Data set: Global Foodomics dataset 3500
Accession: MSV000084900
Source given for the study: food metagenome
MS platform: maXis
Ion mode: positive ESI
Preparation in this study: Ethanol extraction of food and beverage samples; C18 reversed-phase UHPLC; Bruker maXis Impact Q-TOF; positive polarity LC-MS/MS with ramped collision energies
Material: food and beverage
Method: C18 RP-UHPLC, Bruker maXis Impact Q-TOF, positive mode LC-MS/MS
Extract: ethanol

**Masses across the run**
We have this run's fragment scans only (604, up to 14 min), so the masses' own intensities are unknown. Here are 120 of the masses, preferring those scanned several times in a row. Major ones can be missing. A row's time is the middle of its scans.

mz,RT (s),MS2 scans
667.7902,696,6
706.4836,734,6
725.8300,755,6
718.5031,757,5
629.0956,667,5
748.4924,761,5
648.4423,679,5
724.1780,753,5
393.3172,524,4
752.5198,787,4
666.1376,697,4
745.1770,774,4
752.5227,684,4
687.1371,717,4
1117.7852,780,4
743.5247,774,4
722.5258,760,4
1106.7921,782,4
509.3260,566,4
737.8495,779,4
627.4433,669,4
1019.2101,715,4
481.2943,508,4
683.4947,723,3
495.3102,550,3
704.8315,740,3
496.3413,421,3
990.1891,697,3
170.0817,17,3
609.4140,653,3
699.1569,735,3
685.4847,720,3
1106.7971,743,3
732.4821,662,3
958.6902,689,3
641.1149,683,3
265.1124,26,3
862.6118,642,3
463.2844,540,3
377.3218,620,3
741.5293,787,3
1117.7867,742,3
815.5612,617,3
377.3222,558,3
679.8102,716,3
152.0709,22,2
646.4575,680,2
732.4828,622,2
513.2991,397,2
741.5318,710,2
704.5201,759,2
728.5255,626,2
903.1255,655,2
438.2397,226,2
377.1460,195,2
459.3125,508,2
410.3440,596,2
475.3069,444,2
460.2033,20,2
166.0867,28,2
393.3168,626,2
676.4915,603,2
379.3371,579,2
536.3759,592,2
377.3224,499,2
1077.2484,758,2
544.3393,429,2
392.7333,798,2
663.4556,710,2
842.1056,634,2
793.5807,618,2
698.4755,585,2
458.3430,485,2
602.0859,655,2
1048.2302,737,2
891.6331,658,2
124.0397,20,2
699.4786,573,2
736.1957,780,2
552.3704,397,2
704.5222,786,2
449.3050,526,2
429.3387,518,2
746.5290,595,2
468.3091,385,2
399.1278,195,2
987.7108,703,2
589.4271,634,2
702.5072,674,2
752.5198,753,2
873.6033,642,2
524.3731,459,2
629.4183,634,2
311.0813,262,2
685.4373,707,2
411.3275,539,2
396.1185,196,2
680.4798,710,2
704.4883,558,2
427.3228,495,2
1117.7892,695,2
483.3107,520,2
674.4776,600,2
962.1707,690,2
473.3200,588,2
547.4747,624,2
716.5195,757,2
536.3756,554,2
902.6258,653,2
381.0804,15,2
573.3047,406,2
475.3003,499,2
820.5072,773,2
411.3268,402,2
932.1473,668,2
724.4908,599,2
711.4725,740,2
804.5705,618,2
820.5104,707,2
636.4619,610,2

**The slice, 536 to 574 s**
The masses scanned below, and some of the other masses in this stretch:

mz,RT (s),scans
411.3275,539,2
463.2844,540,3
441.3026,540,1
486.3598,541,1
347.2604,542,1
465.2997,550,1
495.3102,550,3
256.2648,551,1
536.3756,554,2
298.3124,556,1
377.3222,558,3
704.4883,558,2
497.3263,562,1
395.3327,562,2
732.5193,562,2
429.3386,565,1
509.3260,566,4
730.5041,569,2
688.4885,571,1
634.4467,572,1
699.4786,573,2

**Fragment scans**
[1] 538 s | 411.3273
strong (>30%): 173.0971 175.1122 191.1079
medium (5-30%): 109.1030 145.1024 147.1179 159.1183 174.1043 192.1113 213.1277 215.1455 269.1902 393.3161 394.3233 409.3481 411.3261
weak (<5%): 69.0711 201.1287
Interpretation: Ion formula C28H43O2+; adduct and structure open.

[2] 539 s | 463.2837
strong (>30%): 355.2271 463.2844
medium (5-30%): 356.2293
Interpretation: Likely formula C28H40O4 ([M+Na]+, ion C28H40NaO4+).
Possible structures for C28H40O4 [M+Na]+ (probability):
48% Jiangxienone, CC(C)C(C)C=CC(C)C1CCC2C(=CC(=O)OC3(C)CCC=CC3=O)C(=O)CCC21C
52% not listed

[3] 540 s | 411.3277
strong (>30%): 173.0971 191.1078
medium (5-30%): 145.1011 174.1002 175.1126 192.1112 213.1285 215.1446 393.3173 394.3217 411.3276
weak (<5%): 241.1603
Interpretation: Ion formula C28H43O2+; adduct and structure open.

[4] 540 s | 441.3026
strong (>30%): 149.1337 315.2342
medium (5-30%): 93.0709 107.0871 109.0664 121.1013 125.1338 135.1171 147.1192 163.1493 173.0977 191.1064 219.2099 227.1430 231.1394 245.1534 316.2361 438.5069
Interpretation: Appears at about the same time as scan 2, and together they fit one molecule, C28H40O4, as [M+Na]+ there and [M+H]+ here. Fragments: 315.2342 C21H31O2+, 149.1337 C11H17+. Tentatively Jiangxienone, CC(C)C(C)C=CC(C)C1CCC2C(=CC(=O)OC3(C)CCC=CC3=O)C(=O)CCC21C or a related isomer (C28H40O4, [M+H]+).
Possible structures for C28H40O4 [M+H]+ (probability):
33% Jiangxienone, CC(C)C(C)C=CC(C)C1CCC2C(=CC(=O)OC3(C)CCC=CC3=O)C(=O)CCC21C
67% not listed

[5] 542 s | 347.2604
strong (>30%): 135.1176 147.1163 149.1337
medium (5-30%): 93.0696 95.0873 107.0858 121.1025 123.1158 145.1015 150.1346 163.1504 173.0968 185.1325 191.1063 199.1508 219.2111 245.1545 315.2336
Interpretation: Neutral losses: CH4O to 315.2336. Peaks explained: 149.1337 C11H17+, 135.1176 C10H15+, 121.1025 C9H13+, 107.0858 C8H11+. Likely formula C22H34O3 ([M+H]+, ion C22H35O3+).
Possible structures for C22H34O3 [M+H]+ (probability):
35% Volemolide, COC12CCC3(C)C(CCC3C(C)C=CC(C)C(C)C)C1=CC(=O)O2
5% COC(=O)C1=CC(=O)CCC2(C)C1CCC2C(C)C=CC(C)C(C)C
3% Demethylincisterol A4, CCC(C=CC(C)C1CCC2C3=CC(=O)OC3(O)CCC21C)C(C)C
57% not listed

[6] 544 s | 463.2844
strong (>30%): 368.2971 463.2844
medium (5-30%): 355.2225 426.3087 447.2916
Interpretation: Elutes with scan 4, and together they fit one molecule, C28H40O4, as [M+H]+ there and [M+Na]+ here. The ion is then C28H40NaO4+.

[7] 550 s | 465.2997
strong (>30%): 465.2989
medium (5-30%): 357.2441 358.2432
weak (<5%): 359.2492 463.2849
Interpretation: Ion formula probably C28H42NaO4+.

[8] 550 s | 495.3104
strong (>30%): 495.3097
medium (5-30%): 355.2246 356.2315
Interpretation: Likely formula C29H44O5 ([M+Na]+, ion C29H44NaO5+).

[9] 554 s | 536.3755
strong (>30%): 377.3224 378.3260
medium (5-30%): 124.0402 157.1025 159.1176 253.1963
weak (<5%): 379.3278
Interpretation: Small ions: 159.1176 C12H15+, 157.1025 C12H13+, 124.0402 C6H6NO2+. Formula: undetermined. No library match.

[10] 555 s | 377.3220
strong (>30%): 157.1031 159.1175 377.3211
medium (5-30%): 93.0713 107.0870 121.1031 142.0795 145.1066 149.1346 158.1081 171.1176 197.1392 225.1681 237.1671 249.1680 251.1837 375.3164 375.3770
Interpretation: Ion formula C28H41+; adduct and structure open. Another ion of the same compound would help confirm this.

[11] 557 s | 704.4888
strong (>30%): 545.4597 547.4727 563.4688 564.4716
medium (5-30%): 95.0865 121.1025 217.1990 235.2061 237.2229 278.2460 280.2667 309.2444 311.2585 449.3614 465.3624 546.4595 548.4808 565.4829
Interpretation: Neutral losses: C2H8NO4P to 563.4688. Assigned product ions: 563.4688 C35H63O5+, 547.4727 C35H63O4+, 545.4597 C35H61O4+, 311.2585 C19H35O3+. Probably PE 32:2;O, C37H70NO9P, as [M+H]+.

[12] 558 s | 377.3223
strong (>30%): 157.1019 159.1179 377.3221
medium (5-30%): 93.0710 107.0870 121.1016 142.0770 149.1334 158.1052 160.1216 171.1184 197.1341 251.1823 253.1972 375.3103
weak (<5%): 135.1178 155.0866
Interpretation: Assigned ions: 171.1184 C13H15+, 159.1179 C12H15+, 157.1019 C12H13+, 149.1334 C11H17+. Ion formula probably C28H41+.

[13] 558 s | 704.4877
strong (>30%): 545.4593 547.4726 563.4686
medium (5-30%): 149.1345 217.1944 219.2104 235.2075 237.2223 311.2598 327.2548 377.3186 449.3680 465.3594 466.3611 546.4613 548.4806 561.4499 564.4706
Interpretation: Neutral losses: C2H8NO4P to 563.4686. Assigned product ions: 563.4686 C35H63O5+, 545.4593 C35H61O4+. Probably PE 32:2;O, C37H70NO9P, as [M+H]+.

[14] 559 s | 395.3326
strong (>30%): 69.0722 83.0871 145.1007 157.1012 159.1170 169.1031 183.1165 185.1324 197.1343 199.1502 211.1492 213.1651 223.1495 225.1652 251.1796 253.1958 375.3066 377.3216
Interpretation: Ion formula C28H43O+; adduct and structure open.
Possible structures (probability):
18% Cerevisterol, CC(C)C(C)C=CC(C)C1CCC2C3=CC(O)C4(O)CC(O)CCC4(C)C3CCC21C as [M+H-2H2O]+
14% ergosta-5,7,22,24(28)-tetraen-3beta-ol, C=C(C=CC(C)C1CCC2C3=CC=C4CC(O)CCC4(C)C3CCC21C)C(C)C as [M+H]+
6% 2beta,3beta,12alpha-trihydroxyergosta-7,22-diene, CC(C)C(C)C=CC(C)C1CCC2C3=CCC4CC(O)C(O)CC4(C)C3CC(O)C21C as [M+H-2H2O]+
62% not listed

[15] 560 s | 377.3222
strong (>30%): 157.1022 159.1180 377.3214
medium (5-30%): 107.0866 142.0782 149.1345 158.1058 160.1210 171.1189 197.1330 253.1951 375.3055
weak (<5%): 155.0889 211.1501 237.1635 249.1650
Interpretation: Fragments: 253.1951 C19H25+, 197.1330 C15H17+, 159.1180 C12H15+, 157.1022 C12H13+. Ion formula probably C28H41+.

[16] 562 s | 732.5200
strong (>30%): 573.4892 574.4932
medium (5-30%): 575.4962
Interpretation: Ion formula probably C39H75NO9P+.

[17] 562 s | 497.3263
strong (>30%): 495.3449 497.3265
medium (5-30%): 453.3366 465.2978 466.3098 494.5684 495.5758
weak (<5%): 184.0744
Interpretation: Neutral losses: CO2 to 453.3366. Ion formula probably C29H46NaO5+. Another ion of the same compound would help confirm this.

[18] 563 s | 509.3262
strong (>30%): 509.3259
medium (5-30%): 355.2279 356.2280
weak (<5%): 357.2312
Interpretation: Likely formula C30H46O5 ([M+Na]+, ion C30H46NaO5+).

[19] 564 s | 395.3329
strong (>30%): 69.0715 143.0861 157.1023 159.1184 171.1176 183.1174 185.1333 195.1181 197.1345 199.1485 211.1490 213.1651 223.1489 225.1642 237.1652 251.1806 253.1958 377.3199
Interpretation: Assigned ions: 253.1958 C19H25+, 251.1806 C19H23+, 211.1490 C16H19+, 157.1023 C12H13+. Ion formula C28H43O+; adduct and structure open.
Possible structures (probability):
18% Cerevisterol, CC(C)C(C)C=CC(C)C1CCC2C3=CC(O)C4(O)CC(O)CCC4(C)C3CCC21C as [M+H-2H2O]+
14% ergosta-5,7,22,24(28)-tetraen-3beta-ol, C=C(C=CC(C)C1CCC2C3=CC=C4CC(O)CCC4(C)C3CCC21C)C(C)C as [M+H]+
6% 2beta,3beta,12alpha-trihydroxyergosta-7,22-diene, CC(C)C(C)C=CC(C)C1CCC2C3=CCC4CC(O)C(O)CC4(C)C3CC(O)C21C as [M+H-2H2O]+
62% not listed

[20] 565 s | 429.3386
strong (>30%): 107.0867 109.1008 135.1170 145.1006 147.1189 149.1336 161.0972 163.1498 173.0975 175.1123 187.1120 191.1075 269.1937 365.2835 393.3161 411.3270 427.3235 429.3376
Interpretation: Assigned product ions: 411.3270 C28H43O2+, 393.3161 C28H41O+, 175.1123 C12H15O+, 173.0975 C12H13O+. Likely formula C28H44O3 ([M+H]+, ion C28H45O3+).
Possible structures for C28H44O3 [M+H]+ (probability):
30% Ergosterol peroxide, CC(C)C(C)C=CC(C)C1CCC2C1(C)CCC1C23C=CC2(CC(O)CCC12C)OO3
9% CC(C)CC=CC(C)C1CCC2C1(C)CCC1C23C=CC2(CC(C)(O)CCC12C)OO3
4% CC(C)C(C)C=CC(C)C1CCC2(C)C1CCC1C3(C)CCC(O)CC34C=CC12OO4
57% not listed

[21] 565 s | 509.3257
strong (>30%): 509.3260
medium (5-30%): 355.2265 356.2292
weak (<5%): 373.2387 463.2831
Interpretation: Likely formula C30H46O5 ([M+Na]+, ion C30H46NaO5+).

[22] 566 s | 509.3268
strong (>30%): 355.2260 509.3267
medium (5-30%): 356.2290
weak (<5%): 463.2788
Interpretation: Likely formula C30H46O5 ([M+Na]+, ion C30H46NaO5+).

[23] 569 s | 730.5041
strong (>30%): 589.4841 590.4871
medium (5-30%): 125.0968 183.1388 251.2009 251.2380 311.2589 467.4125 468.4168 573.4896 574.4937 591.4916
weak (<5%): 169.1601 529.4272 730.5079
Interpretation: Peaks explained: 589.4841 C37H65O5+, 573.4896 C37H65O4+, 467.4125 C29H55O4+, 251.2380 C17H31O+, 251.2009 C16H27O2+, 183.1388 C11H19O2+. Ion formula C39H73NO9P+; adduct and structure open. Likely class: Glycerophospholipids.

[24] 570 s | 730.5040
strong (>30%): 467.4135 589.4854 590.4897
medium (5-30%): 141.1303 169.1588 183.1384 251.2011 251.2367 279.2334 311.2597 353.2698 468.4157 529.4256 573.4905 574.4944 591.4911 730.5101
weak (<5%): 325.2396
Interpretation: Neutral losses: C2H8NO4P to 589.4854. Fragment formulas: 590.4897 C33H69NO5P+, 589.4854 C37H65O5+. Probably PE 34:3;O, C39H72NO9P, as [M+H]+.

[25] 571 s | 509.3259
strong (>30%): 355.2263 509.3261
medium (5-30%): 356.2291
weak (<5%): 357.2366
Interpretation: Likely formula C30H46O5 ([M+Na]+, ion C30H46NaO5+). Likely class: Steroids and steroid derivatives.

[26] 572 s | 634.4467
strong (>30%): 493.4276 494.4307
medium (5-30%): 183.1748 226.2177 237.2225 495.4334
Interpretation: Peaks explained: 493.4276 C31H57O4+, 237.2225 C16H29O+, 226.2177 C14H28NO+, 183.1748 C12H23O+. Level 3: PE 28:1 | C33H64NO8P | [M+H]+.

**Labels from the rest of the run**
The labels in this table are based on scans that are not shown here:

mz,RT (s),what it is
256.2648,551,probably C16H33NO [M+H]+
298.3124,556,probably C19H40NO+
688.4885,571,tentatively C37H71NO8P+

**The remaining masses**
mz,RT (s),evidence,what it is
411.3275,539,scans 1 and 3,C28H43O2+
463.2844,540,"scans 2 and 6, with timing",probably [M+Na]+ of the molecule that gives 441.3026 (tentatively Jiangxienone or an isomer)
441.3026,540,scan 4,"tentatively Jiangxienone or an isomer, C28H40O4 [M+H]+"
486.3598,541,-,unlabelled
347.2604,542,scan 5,probably C22H34O3 [M+H]+
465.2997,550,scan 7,tentatively C28H42NaO4+
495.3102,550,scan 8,probably C29H44O5 [M+Na]+
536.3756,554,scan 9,unlabelled
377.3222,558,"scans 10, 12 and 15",probably C28H41+
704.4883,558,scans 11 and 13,"likely PE 32:2;O, C37H70NO9P [M+H]+"
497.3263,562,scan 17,tentatively C29H46NaO5+
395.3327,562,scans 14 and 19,C28H43O+
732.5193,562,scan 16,tentatively C39H75NO9P+
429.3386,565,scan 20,probably C28H44O3 [M+H]+
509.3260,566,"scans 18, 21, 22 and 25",probably C30H46O5 [M+Na]+
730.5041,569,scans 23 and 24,"likely PE 34:3;O, C39H72NO9P [M+H]+"
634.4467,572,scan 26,"PE 28:1, C33H64NO8P [M+H]+"
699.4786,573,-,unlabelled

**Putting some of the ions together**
- At 540 s, 2 masses probably come from one molecule, tentatively Jiangxienone or an isomer (C28H40O4): 441.3026 [M+H]+ and 463.2844 [M+Na]+.